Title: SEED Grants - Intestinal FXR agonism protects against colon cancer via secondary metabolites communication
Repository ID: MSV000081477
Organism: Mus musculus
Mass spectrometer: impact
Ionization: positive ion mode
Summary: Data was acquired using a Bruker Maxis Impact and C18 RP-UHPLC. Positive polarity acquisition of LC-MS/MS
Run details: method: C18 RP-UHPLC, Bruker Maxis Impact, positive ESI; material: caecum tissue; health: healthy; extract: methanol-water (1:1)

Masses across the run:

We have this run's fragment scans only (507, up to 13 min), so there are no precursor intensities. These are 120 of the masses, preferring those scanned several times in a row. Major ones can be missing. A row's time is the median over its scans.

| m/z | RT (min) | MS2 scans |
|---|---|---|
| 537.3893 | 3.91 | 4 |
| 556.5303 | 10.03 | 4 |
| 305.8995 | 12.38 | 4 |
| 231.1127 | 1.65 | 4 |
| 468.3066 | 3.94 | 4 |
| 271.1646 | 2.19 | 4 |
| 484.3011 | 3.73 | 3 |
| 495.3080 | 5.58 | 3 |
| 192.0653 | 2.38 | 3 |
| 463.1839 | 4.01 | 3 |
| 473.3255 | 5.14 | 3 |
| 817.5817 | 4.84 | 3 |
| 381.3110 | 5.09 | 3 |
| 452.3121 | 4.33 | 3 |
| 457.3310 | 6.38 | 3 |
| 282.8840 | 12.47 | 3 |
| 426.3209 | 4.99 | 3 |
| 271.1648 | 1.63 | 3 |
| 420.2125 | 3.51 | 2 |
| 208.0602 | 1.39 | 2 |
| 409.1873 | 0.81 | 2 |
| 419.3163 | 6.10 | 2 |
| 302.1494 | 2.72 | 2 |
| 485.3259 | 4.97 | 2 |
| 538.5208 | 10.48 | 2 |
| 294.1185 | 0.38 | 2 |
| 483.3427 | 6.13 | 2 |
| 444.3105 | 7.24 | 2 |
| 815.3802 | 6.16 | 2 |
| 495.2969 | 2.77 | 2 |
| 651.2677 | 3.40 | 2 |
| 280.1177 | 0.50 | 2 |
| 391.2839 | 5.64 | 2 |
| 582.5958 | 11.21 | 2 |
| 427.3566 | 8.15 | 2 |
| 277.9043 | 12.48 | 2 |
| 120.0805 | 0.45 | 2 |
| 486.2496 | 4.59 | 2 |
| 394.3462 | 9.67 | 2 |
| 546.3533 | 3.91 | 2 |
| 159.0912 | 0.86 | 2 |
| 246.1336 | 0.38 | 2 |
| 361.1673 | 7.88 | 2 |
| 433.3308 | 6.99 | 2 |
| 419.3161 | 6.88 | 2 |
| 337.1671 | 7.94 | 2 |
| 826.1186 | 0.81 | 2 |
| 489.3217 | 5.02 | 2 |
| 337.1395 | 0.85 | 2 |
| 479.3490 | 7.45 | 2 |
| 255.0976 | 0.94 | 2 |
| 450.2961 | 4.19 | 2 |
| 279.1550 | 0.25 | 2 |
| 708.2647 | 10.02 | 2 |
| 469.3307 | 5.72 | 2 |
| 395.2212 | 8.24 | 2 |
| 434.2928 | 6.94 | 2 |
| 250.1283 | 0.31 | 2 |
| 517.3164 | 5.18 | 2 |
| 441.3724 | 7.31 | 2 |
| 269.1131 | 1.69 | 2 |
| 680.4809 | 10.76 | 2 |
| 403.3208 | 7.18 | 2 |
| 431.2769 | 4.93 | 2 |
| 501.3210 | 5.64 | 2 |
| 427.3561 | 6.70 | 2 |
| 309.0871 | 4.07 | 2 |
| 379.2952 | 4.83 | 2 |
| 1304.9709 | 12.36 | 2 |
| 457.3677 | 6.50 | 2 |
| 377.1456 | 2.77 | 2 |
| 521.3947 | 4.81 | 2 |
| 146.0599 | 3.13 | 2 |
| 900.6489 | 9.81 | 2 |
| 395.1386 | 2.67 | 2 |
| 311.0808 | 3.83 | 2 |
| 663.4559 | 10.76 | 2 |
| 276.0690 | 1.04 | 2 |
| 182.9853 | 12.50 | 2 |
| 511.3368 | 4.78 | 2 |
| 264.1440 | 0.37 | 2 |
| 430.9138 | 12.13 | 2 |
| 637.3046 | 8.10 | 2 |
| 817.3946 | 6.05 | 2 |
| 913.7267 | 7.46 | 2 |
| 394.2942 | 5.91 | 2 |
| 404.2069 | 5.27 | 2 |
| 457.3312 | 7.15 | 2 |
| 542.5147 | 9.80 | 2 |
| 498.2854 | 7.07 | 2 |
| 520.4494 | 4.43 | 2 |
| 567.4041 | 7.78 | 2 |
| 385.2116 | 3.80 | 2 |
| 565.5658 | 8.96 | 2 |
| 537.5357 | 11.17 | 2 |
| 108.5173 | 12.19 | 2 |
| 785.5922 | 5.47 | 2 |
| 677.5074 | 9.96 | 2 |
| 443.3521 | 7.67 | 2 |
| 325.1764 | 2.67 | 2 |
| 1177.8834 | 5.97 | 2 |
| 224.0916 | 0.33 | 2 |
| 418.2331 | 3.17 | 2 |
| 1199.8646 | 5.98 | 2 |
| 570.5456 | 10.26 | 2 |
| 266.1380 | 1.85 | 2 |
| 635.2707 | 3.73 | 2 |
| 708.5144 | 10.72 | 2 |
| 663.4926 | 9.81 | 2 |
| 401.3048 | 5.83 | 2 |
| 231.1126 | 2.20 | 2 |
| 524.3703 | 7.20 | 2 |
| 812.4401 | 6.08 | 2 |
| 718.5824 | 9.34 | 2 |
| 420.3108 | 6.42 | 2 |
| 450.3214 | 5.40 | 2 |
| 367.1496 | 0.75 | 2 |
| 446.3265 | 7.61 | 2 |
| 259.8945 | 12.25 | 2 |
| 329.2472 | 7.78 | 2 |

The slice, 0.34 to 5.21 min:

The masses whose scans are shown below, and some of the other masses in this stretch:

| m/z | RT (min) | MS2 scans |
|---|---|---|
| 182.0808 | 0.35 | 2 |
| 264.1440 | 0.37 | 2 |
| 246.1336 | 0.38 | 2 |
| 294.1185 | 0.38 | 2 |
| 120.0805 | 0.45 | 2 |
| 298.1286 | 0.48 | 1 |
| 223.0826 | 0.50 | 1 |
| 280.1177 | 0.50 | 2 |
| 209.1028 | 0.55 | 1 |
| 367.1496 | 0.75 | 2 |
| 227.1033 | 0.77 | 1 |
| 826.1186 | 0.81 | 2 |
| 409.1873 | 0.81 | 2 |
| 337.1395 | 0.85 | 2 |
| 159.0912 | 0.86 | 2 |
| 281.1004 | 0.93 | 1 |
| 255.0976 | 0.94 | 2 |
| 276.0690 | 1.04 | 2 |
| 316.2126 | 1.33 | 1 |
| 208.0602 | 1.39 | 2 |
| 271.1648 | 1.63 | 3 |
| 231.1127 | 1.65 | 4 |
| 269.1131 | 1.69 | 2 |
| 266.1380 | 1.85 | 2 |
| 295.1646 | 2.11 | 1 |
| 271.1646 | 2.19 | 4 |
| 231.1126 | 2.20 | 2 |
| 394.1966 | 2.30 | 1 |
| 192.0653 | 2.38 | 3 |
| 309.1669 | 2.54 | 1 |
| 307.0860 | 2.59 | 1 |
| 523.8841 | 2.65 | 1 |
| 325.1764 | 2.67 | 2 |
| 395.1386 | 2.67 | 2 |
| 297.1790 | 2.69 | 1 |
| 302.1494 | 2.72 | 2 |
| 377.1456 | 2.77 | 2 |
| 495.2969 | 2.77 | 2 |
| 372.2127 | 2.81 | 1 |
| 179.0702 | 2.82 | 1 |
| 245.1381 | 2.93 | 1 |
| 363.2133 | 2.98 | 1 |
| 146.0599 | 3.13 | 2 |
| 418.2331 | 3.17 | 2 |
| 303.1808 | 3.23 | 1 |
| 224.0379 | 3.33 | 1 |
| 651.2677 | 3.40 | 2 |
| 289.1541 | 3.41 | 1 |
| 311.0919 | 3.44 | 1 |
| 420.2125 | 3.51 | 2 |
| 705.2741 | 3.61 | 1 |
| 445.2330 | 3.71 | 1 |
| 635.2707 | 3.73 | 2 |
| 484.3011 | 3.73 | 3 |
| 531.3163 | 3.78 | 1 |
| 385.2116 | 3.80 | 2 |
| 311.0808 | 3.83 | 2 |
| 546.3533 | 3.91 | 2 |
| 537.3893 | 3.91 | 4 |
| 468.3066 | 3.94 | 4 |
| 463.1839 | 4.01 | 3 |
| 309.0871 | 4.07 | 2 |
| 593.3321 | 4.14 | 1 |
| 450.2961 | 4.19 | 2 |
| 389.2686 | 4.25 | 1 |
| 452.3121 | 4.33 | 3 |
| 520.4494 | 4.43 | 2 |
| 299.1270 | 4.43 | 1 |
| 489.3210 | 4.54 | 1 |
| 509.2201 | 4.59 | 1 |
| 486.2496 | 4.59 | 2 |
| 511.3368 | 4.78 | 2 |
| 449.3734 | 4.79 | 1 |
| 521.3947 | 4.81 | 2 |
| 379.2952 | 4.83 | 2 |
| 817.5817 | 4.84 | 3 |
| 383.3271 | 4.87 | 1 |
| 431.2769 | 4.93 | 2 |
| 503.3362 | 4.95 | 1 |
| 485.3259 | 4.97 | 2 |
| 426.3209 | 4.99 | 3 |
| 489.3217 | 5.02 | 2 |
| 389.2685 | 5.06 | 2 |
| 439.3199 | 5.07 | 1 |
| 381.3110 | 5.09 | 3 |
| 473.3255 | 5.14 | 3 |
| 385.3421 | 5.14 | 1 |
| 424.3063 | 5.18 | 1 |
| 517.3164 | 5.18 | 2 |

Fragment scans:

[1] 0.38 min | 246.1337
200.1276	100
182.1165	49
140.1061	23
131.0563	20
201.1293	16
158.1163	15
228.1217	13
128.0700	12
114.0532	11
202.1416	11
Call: Ion formula C11H20NO5+; adduct and structure open. This scan alone may not settle the call. (p = 0.96).
Peak assignments: 228.1217: C11H18NO4+ (H2O lost); 200.1276: C10H18NO3+ (CH2O2 lost); 182.1165: C10H16NO2+ (CH2O2 + H2O lost); 158.1163: C8H16NO2+ (C3H4O3 lost); 140.1061: C8H14NO+ (C3H6O4 lost); 128.0700: C6H10NO2+ (C5H10O3 lost)

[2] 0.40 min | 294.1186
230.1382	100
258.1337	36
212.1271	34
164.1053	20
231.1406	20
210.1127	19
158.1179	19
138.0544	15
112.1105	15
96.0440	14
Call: Ion formula C11H20NO8+; adduct and structure open. This scan alone may not settle the call.

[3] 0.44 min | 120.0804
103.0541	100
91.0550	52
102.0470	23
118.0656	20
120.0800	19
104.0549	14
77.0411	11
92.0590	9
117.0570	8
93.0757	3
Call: Ion formula C8H10N+; adduct and structure open. This scan alone may not settle the call. (p = 0.98).
Peak assignments: 120.0800: C8H10N+ precursor; 103.0541: C8H7+ (NH3 lost); 102.0470: C8H6+•; 91.0550: C7H7+ (CH3N lost)

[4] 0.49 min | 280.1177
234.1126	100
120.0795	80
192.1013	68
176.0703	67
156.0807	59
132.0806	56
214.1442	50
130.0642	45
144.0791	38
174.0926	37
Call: Likely formula C14H17NO5 ([M+H]+, ion C14H18NO5+). (p = 0.77). Class: Carboxylic acids and derivatives.
Peak assignments: 234.1126: C13H16NO3+ (CH2O2 lost); 192.1013: C11H14NO2+ (C3H4O3 lost); 176.0703: C10H10NO2+ (C4H8O3 lost); 156.0807: C11H10N+ (C3H8O5 lost); 132.0806: C9H10N+ (C5H8O5 lost); 130.0642: C9H8N+ (C5H10O5 lost)

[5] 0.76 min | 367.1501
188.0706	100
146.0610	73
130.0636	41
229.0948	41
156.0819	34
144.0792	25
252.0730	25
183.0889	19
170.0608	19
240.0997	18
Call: [M+H]+ of C17H22N2O7; a weak lead is 1-beta-D-Glucopyranosyl-L-tryptophan, NC(Cc1cn(C2OC(CO)C(O)C(O)C2O)c2ccccc12)C(=O)O or something close to it. This scan alone may not settle the call. (p = 0.60).
Ranked candidates for C17H22N2O7 [M+H]+: 1-beta-D-Glucopyranosyl-L-tryptophan, NC(Cc1cn(C2OC(CO)C(O)C(O)C2O)c2ccccc12)C(=O)O: 42%; not listed: 58%
Peak assignments: 252.0730: C11H12N2O5+•; 240.0997: C12H16O5+•; 229.0948: C10H15NO5+•; 188.0706: C11H10NO2+ (C6H13NO5 lost); 183.0889: C9H13NO3+•

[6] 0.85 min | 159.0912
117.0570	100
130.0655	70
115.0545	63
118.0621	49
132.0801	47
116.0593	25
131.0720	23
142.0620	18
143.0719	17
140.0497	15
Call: Ion formula C10H11N2+; adduct and structure open. (p = 1.00). Class: Indoles and derivatives.
Peak assignments: 143.0719: C10H9N+•; 132.0801: C9H10N+ (HCN lost); 131.0720: C9H9N+•; 130.0655: C9H8N+ (CH3N lost); 117.0570: C8H7N+•; 115.0545: C9H7+ (CH4N2 lost)

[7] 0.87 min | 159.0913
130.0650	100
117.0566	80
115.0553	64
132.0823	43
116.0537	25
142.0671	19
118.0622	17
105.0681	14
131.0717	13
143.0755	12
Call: Ion formula C10H11N2+; adduct and structure open. This scan alone may not settle the call.

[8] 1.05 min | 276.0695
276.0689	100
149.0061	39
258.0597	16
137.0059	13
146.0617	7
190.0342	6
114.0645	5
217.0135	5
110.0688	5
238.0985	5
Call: Ion formula probably C14H14NO3S+. This scan alone may not settle the call.

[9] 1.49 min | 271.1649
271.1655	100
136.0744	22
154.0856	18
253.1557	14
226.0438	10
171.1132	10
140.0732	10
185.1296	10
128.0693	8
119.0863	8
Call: Ion formula probably C13H23N2O4+. This scan alone may not settle the call.

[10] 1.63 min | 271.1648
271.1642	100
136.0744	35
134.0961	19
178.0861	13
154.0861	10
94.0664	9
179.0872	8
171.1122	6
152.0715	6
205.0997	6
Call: Likely formula C13H22N2O4 ([M+H]+, ion C13H23N2O4+). This scan alone may not settle the call. (p = 0.72).
Peak assignments: 271.1642: C13H23N2O4+ precursor; 178.0861: C10H12NO2+; 171.1122: C8H15N2O2+ (C5H8O2 lost); 154.0861: C8H12NO2+ (C5H11NO2 lost); 136.0744: C8H10NO+ (C5H13NO3 lost); 134.0961: C9H12N+ (C4H11NO4 lost)

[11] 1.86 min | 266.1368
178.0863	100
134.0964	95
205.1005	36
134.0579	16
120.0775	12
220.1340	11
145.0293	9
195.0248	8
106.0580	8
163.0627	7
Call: Fragments with one fitting formula: 134.0964 C9H12N+.

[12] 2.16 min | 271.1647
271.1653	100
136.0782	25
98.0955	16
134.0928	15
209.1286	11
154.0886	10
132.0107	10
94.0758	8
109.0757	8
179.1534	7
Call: Ion formula probably C13H23N2O4+. This ion alone may not settle the call. (p = 0.53).
Peak assignments: 271.1653: C13H23N2O4+ precursor; 209.1286: C11H17N2O2+ (C2H6O2 lost); 179.1534: C11H19N2+ (C2H4O4 lost); 109.0757: C6H9N2+ (C7H14O4 lost); 98.0955: C6H12N+ (C7H11NO4 lost)

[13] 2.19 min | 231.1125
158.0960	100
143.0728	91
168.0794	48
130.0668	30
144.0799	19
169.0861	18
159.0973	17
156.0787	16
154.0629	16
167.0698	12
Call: [M+H]+ of C13H14N2O2, probably Tetrahydroharman-3-carboxylic acid, CC1NC(C(=O)O)Cc2c1[nH]c1ccccc21. (p = 0.75). Class: Harmala alkaloids. This scan alone may not settle the call.
Ranked candidates for C13H14N2O2 [M+H]+: Tetrahydroharman-3-carboxylic acid, CC1NC(C(=O)O)Cc2c1[nH]c1ccccc21: 75%; not listed: 25%
Peak assignments: 158.0960: C11H12N+ (C2H3NO2 lost); 144.0799: C10H10N+ (C3H5NO2 lost); 143.0728: C10H9N+•

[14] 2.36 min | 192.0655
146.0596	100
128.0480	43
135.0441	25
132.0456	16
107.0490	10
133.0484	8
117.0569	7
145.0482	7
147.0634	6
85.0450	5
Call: [M+H]+ of C10H9NO3; best candidate, uncertain: (2-oxo-2,3-dihydro-1H-indol-3-yl)acetic acid, O=C(O)CC1C(O)=Nc2ccccc21. (p = 0.59). Class: Indoles and derivatives. This scan alone may not settle the call.
Ranked candidates for C10H9NO3 [M+H]+: (2-oxo-2,3-dihydro-1H-indol-3-yl)acetic acid, O=C(O)CC1C(O)=Nc2ccccc21: 59%; 3-(2-hydroxyacetyl)-1,3-dihydroindol-2-one, O=C(CO)C1C(=O)Nc2ccccc21: 8%; not listed: 33%
Peak assignments: 146.0596: C9H8NO+ (CH2O2 lost); 135.0441: C8H7O2+ (C2H3NO lost); 107.0490: C7H7O+ (C3H3NO2 lost)

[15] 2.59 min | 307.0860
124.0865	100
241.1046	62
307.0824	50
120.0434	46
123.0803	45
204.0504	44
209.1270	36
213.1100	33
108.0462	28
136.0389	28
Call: Likely formula C13H14N4O3S ([M+H]+, ion C13H15N4O3S+). (p = 0.92). Class: Benzene and substituted derivatives.
Ranked candidates for C13H14N4O3S [M+H]+: formylsulfamethin, Cc1cc(NS(=O)(=O)c2ccc(NC=O)cc2)nc(C)n1: 16%; C=Nc1ccc(S(=O)(=O)Nc2nc(C)cc(C)n2)cc1O (in silico): 12%; CC(=O)Nc1ccc(S(=O)(=O)Nc2nccc(C)n2)cc1: 4%; Cc1cc(C)nc(NS(=O)(=O)c2ccc(NC=O)cc2)n1: 4%; not listed: 64%
Peak assignments: 307.0824: C13H15N4O3S+ precursor; 136.0389: C7H6NO2+ (C6H9N3OS lost); 124.0865: C6H10N3+ (C7H5NO3S lost); 123.0803: C8H11O+ (C5H4N4O2S lost); 120.0434: C7H6NO+ (C6H9N3O2S lost)

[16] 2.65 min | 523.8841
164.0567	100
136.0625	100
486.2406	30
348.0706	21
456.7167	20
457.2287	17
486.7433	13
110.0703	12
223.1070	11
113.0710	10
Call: Fragments with one fitting formula: 113.0710 C5H9N2O+.

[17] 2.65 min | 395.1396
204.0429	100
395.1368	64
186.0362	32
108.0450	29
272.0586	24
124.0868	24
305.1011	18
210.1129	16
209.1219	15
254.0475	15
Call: Likely formula C17H22N4O5S ([M+H]+, ion C17H23N4O5S+). (p = 0.85). Class: Benzene and substituted derivatives. This scan alone may not settle the call.
Ranked candidates for C17H22N4O5S [M+H]+: Cc1cc(C)nc(NS(=O)(=O)c2ccc(NC3CC(O)C(CO)O3)cc2)n1 (in silico): 14%; not listed: 86%
Peak assignments: 395.1368: C17H23N4O5S+ precursor; 305.1011: C14H15N3O5+•; 272.0586: C11H14NO5S+ (C6H9N3 lost); 254.0475: C11H12NO4S+ (C6H11N3O lost); 210.1129: C11H16NO3+ (C6H7N3O2S lost); 209.1219: C12H19NS+•; 204.0429: C6H10N3O3S+ (C11H13NO2 lost); 186.0362: C11H8NS+; 124.0868: C6H10N3+; 108.0450: C6H6NO+

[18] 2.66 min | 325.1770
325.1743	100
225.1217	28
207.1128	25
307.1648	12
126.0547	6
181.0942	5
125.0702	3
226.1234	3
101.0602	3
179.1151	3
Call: Ion formula probably C16H25N2O5+. This scan alone may not settle the call. (p = 0.69).
Peak assignments: 325.1743: C16H25N2O5+ precursor; 307.1648: C16H23N2O4+ (H2O lost); 207.1128: C11H15N2O2+ (C5H10O3 lost); 126.0547: C6H8NO2+ (C10H17NO3 lost); 125.0702: C6H9N2O+; 101.0602: C5H9O2+

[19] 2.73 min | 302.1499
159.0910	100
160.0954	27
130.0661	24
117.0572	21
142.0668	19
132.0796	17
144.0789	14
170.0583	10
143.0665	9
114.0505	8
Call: [M+H]+ of C16H19N3O3; a weak lead is trp-pro, NC(Cc1c[nH]c2ccccc12)C(=O)N1CCCC1C(=O)O or something close to it. (p = 0.56). Class: Carboxylic acids and derivatives.
Ranked candidates for C16H19N3O3 [M+H]+: trp-pro, NC(Cc1c[nH]c2ccccc12)C(=O)N1CCCC1C(=O)O: 45%; not listed: 55%
Peak assignments: 159.0910: C10H11N2+ (C6H9NO3 lost); 132.0796: C9H10N+ (C7H10N2O3 lost); 117.0572: C8H7N+•

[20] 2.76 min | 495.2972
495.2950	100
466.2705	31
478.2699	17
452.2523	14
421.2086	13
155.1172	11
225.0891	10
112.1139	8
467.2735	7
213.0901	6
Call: Likely formula C28H38N4O4 ([M+H]+, ion C28H39N4O4+). (p = 0.76). Class: Macrolactams.
Ranked candidates for C28H38N4O4 [M+H]+: O=C1CC2NCCCNCCCCN(CCCN1)C(=O)CCc1ccc(O)c(c1)Oc1ccc2cc1 (in silico): 17%; not listed: 83%
Peak assignments: 495.2950: C28H39N4O4+ precursor; 478.2699: C28H36N3O4+ (NH3 lost); 466.2705: C27H36N3O4+ (CH3N lost); 452.2523: C26H34N3O4+ (C2H5N lost); 225.0891: C13H11N3O+•; 213.0901: C14H13O2+; 155.1172: C8H15N2O+

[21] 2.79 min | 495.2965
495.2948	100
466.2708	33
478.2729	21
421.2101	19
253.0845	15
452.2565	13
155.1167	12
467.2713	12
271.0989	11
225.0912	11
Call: Likely formula C28H38N4O4 ([M+H]+, ion C28H39N4O4+). (p = 0.93).
Ranked candidates for C28H38N4O4 [M+H]+: O=C1CC2NCCCNCCCCN(CCCN1)C(=O)CCc1ccc(O)c(c1)Oc1ccc2cc1 (in silico): 8%; O=C1CC2NCCCNCCCCN(CCCN1)C(=O)C(Cc1ccc(O)cc1)c1cc2ccc1O (in silico): 3%; not listed: 89%
Peak assignments: 495.2948: C28H39N4O4+ precursor; 466.2708: C27H36N3O4+ (CH3N lost); 421.2101: C25H29N2O4+ (C3H10N2 lost); 271.0989: C19H13NO+•; 253.0845: C16H13O3+; 225.0912: C15H13O2+; 155.1167: C8H15N2O+

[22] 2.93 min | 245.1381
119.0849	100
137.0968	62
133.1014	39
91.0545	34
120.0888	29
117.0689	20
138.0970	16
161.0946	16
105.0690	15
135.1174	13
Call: Ion formula C12H21O5+; adduct and structure open. This ion alone may not settle the call. (p = 0.98).
Peak assignments: 135.1174: C10H15+ (C2H6O5 lost); 133.1014: C10H13+; 119.0849: C9H11+; 117.0689: C9H9+; 105.0690: C8H9+; 91.0545: C7H7+

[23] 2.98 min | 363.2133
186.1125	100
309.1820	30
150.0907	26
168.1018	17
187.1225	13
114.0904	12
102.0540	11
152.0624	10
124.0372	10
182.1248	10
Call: Likely formula C16H30N2O7 ([M+H]+, ion C16H31N2O7+). This scan alone may not settle the call. (p = 0.79).
Peak assignments: 187.1225: C12H15N2+; 186.1125: C9H16NO3+ (C7H15NO4 lost); 168.1018: C9H14NO2+ (C7H17NO5 lost); 152.0624: C12H8+•; 150.0907: C9H12NO+; 114.0904: C6H12NO+; 102.0540: C4H8NO2+

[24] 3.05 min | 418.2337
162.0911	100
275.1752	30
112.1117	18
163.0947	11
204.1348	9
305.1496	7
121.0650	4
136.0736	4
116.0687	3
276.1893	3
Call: Likely formula C22H31N3O5 ([M+H]+, ion C22H32N3O5+). (p = 0.78). Class: Carboxylic acids and derivatives.
Peak assignments: 305.1496: C16H21N2O4+ (C6H11NO lost); 275.1752: C16H23N2O2+ (C6H9NO3 lost); 204.1348: C8H18N3O3+; 162.0911: C10H12NO+; 112.1117: C7H14N+

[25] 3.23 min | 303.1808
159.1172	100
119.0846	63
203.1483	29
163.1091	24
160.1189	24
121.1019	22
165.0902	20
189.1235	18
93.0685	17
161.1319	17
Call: Ion formula probably C15H27O6+. This scan alone may not settle the call. (p = 0.78).
Peak assignments: 165.0902: C10H13O2+; 161.1319: C12H17+; 159.1172: C12H15+; 121.1019: C9H13+ (C6H14O6 lost); 119.0846: C9H11+

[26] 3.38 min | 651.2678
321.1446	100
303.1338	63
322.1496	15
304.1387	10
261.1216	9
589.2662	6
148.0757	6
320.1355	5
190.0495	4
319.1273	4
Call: Ion formula probably C33H39N4O10+. (p = 0.64).
Peak assignments: 589.2662: C32H37N4O7+ (CH2O3 lost); 321.1446: C16H21N2O5+; 303.1338: C16H19N2O4+; 190.0495: C10H8NO3+; 148.0757: C9H10NO+

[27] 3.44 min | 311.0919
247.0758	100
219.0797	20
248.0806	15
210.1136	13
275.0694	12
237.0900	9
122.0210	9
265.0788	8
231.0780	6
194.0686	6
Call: Ion formula C18H15O5+; adduct and structure open. (p = 0.98).
Peak assignments: 275.0694: C18H11O3+ (2 H2O lost); 247.0758: C17H11O2+ (CH2O2 + H2O lost); 237.0900: C16H13O2+ (C2H2O3 lost); 219.0797: C16H11O+ (C2H4O4 lost)

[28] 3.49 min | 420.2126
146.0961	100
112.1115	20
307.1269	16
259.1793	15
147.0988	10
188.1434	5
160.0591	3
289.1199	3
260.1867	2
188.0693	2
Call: Ion formula probably C21H30N3O6+. (p = 0.52).
Peak assignments: 307.1269: C15H19N2O5+ (C6H11NO lost); 259.1793: C16H23N2O+ (C5H7NO5 lost); 188.1434: C13H18N+; 146.0961: C10H12N+; 112.1115: C7H14N+

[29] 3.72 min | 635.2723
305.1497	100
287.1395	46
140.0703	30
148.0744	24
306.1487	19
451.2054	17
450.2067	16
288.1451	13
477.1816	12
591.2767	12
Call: Likely formula C33H38N4O9 ([M+H]+, ion C33H39N4O9+). (p = 0.89). Class: Tetrapyrroles and derivatives.
Peak assignments: 477.1816: C30H25N2O4+; 451.2054: C22H31N2O8+ (C11H8N2O lost); 450.2067: C30H28NO3+ (C3H11N3O6 lost); 306.1487: C20H20NO2+; 305.1497: C16H21N2O4+; 287.1395: C16H19N2O3+; 148.0744: C7H8N4+•; 140.0703: C7H10NO2+

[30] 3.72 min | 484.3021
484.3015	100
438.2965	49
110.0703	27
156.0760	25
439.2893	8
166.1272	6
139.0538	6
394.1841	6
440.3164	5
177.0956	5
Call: Precursor loses CH2O2 to 438.2965. Fragments with one fitting formula: 156.0760 C6H10N3O2+, 110.0703 C5H8N3+. Possible markers: 110.0703 (histidine immonium).

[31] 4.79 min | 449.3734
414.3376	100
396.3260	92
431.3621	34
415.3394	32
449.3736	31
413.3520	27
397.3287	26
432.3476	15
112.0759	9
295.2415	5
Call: Likely formula C27H48N2O3 ([M+H]+, ion C27H49N2O3+). (p = 0.76). Class: Steroids and steroid derivatives.
Ranked candidates for C27H48N2O3 [M+H]+: CC(CCC(=O)NCCCN)C1CCC2C3CCC4CC(O)CCC4(C)C3CC(O)C12C (in silico): 5%; CC(CCC(=O)NCCCN)C1CCC2C3CC(O)C4CC(O)CCC4(C)C3CCC12C (in silico): 5%; not listed: 90%
Peak assignments: 449.3736: C27H49N2O3+ precursor; 432.3476: C27H46NO3+ (NH3 lost); 431.3621: C27H47N2O2+ (H2O lost); 414.3376: C27H44NO2+ (H2O + NH3 lost); 413.3520: C27H45N2O+ (2 H2O lost); 396.3260: C27H42NO+ (2 H2O + NH3 lost); 112.0759: C6H10NO+

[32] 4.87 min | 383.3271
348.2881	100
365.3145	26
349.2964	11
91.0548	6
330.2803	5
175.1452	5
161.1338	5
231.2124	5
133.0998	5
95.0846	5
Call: Ion formula probably C22H43N2O3+. This scan alone may not settle the call. (p = 0.78).
Peak assignments: 365.3145: C22H41N2O2+ (H2O lost); 349.2964: C22H39NO2+•; 348.2881: C22H38NO2+ (H2O + NH3 lost); 95.0846: C7H11+; 91.0548: C7H7+

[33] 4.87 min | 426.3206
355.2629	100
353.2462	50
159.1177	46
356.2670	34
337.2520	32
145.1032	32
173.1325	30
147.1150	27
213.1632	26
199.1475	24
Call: Ion formula C24H44NO5+; adduct and structure open. This scan alone may not settle the call.

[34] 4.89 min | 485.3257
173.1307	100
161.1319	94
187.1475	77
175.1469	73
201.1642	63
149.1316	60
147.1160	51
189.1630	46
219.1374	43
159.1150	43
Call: Likely formula C30H44O5 ([M+H]+, ion C30H45O5+). (p = 0.79). Class: Prenol lipids.
Peak assignments: 219.1374: C14H19O2+; 201.1642: C15H21+; 189.1630: C14H21+; 187.1475: C14H19+; 175.1469: C13H19+; 161.1319: C12H17+; 149.1316: C11H17+; 147.1160: C11H15+

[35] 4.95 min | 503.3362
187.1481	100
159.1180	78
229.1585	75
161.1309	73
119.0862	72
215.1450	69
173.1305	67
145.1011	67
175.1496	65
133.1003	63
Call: Ion formula C30H47O6+; adduct and structure open. This scan alone may not settle the call.

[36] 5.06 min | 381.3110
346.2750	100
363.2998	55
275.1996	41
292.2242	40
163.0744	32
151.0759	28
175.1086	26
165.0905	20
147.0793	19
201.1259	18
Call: Ion formula C22H41N2O3+; adduct and structure open. This scan alone may not settle the call. (p = 0.91).
Peak assignments: 363.2998: C22H39N2O2+ (H2O lost); 346.2750: C22H36NO2+ (H2O + NH3 lost); 165.0905: C10H13O2+; 163.0744: C10H11O2+; 151.0759: C9H11O2+; 147.0793: C10H11O+

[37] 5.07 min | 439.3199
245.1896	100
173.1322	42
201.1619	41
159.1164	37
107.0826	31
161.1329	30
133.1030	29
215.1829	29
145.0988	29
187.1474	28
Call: Ion formula probably C29H43O3+. This ion alone may not settle the call. (p = 0.75).
Peak assignments: 245.1896: C17H25O+ (C12H18O2 lost); 187.1474: C14H19+; 173.1322: C13H17+; 161.1329: C12H17+; 159.1164: C12H15+

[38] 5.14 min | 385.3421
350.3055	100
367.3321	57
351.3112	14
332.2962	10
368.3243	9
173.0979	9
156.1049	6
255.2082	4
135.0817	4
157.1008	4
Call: Ion formula C22H45N2O3+; adduct and structure open. (p = 0.95).
Peak assignments: 367.3321: C22H43N2O2+ (H2O lost); 350.3055: C22H40NO2+ (H2O + NH3 lost)

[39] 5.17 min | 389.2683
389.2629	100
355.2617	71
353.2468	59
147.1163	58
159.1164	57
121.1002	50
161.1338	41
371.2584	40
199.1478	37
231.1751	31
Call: Precursor loses H2O to 371.2584, 2 H2O to 353.2468. Fragments with one fitting formula: 159.1164 C12H15+, 147.1163 C11H15+, 121.1002 C9H13+.

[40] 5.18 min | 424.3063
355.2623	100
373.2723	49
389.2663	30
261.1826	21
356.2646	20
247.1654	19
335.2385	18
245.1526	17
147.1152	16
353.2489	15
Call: Ion formula C24H42NO5+; adduct and structure open. This scan alone may not settle the call.

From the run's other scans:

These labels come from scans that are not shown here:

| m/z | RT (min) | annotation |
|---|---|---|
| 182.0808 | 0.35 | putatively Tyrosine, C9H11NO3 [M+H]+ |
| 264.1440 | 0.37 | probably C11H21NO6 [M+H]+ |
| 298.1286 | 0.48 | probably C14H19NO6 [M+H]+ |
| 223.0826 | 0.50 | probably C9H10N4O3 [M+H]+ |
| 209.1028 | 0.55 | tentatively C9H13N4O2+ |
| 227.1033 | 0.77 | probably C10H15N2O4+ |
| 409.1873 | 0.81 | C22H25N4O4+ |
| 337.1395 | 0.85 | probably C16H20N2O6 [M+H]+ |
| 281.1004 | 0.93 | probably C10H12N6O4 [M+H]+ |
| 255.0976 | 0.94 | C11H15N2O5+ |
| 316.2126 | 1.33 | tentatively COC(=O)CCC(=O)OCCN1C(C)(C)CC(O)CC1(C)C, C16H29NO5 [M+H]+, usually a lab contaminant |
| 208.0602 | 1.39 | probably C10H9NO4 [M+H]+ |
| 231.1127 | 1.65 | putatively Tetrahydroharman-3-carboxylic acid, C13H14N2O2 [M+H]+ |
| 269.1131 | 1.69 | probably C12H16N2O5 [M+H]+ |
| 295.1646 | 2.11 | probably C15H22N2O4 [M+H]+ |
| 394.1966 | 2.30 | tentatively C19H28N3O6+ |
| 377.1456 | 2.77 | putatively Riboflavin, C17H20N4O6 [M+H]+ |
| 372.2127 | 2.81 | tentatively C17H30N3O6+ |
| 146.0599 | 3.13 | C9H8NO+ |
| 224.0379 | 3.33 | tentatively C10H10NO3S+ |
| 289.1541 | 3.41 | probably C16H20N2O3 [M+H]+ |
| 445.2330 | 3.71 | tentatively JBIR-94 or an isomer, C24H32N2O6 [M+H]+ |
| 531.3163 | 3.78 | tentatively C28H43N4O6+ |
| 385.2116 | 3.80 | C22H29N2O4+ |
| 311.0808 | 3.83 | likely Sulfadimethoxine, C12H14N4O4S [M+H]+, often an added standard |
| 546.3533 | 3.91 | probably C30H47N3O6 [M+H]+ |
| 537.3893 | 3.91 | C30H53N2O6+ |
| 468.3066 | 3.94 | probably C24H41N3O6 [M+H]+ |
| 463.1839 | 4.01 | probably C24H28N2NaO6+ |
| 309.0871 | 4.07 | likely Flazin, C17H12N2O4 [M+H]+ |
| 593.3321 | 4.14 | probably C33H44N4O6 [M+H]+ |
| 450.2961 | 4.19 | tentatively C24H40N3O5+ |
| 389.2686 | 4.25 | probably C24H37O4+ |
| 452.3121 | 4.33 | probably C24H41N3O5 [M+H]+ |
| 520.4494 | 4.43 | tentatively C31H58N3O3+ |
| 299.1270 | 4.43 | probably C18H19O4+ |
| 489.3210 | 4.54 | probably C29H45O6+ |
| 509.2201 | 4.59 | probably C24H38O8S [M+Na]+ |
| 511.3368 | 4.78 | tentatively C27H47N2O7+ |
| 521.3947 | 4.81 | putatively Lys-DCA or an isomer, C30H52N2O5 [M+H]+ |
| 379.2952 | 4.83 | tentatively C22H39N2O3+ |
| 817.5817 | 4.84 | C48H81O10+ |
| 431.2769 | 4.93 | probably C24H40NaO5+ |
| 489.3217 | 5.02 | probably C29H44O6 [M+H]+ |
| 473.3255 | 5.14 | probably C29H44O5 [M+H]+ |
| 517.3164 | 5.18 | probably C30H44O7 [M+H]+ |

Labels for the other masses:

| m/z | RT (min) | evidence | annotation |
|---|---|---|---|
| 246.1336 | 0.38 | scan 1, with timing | probably [M+H-H2O]+ of the molecule that gives 264.1440 (C11H21NO6) |
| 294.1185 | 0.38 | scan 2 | probably C11H20NO8+ |
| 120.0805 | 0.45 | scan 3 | probably C8H10N+ |
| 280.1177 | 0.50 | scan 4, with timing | probably [M+H-H2O]+ of the molecule that gives 298.1286 (C14H19NO6) |
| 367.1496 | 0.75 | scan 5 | tentatively 1-beta-D-Glucopyranosyl-L-tryptophan or an isomer, C17H22N2O7 [M+H]+ |
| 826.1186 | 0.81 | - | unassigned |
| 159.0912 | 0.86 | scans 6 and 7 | C10H11N2+ |
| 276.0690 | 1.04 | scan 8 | tentatively C14H14NO3S+ |
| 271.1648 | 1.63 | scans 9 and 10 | probably C13H22N2O4 [M+H]+ |
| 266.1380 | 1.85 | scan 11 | unassigned |
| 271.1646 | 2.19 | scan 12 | tentatively C13H23N2O4+ |
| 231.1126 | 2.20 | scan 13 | likely Tetrahydroharman-3-carboxylic acid, C13H14N2O2 [M+H]+ |
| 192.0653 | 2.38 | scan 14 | tentatively (2-oxo-2,3-dihydro-1H-indol-3-yl)acetic acid, C10H9NO3 [M+H]+ |
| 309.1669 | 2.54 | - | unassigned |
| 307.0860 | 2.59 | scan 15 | probably C13H14N4O3S [M+H]+ |
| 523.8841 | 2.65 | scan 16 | unassigned |
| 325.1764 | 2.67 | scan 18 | tentatively C16H25N2O5+ |
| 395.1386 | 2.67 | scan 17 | probably C17H22N4O5S [M+H]+ |
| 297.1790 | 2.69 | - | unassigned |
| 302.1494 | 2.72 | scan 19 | tentatively trp-pro or an isomer, C16H19N3O3 [M+H]+ |
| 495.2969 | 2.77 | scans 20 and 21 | probably C28H38N4O4 [M+H]+ |
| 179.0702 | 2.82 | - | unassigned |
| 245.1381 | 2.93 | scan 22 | probably C12H21O5+ |
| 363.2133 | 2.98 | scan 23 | probably C16H30N2O7 [M+H]+ |
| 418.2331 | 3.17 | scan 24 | probably C22H31N3O5 [M+H]+ |
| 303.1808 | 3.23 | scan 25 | tentatively C15H27O6+ |
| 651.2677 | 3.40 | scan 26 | tentatively C33H39N4O10+ |
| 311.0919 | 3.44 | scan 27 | C18H15O5+ |
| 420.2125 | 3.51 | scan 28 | tentatively C21H30N3O6+ |
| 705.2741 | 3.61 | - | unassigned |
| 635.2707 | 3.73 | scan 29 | probably C33H38N4O9 [M+H]+ |
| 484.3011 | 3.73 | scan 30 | unassigned |
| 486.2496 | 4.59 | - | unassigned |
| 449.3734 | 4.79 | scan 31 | probably C27H48N2O3 [M+H]+ |
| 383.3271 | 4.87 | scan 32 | tentatively C22H43N2O3+ |
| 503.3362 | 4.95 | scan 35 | probably C30H47O6+ |
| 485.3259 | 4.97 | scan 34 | probably C30H44O5 [M+H]+ |
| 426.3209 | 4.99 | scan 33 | probably C24H44NO5+ |
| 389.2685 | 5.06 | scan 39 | unassigned |
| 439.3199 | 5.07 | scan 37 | tentatively C29H43O3+ |
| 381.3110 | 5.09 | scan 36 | probably C22H41N2O3+ |
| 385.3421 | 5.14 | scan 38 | C22H45N2O3+ |
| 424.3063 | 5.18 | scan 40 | probably C24H42NO5+ |

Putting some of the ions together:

- At 0.37 min, 2 masses probably come from one molecule, C11H21NO6: 264.1440 [M+H]+ and 246.1336 [M+H-H2O]+.
- At 0.48 min, 2 masses probably come from one molecule, C14H19NO6: 298.1286 [M+H]+ and 280.1177 [M+H-H2O]+.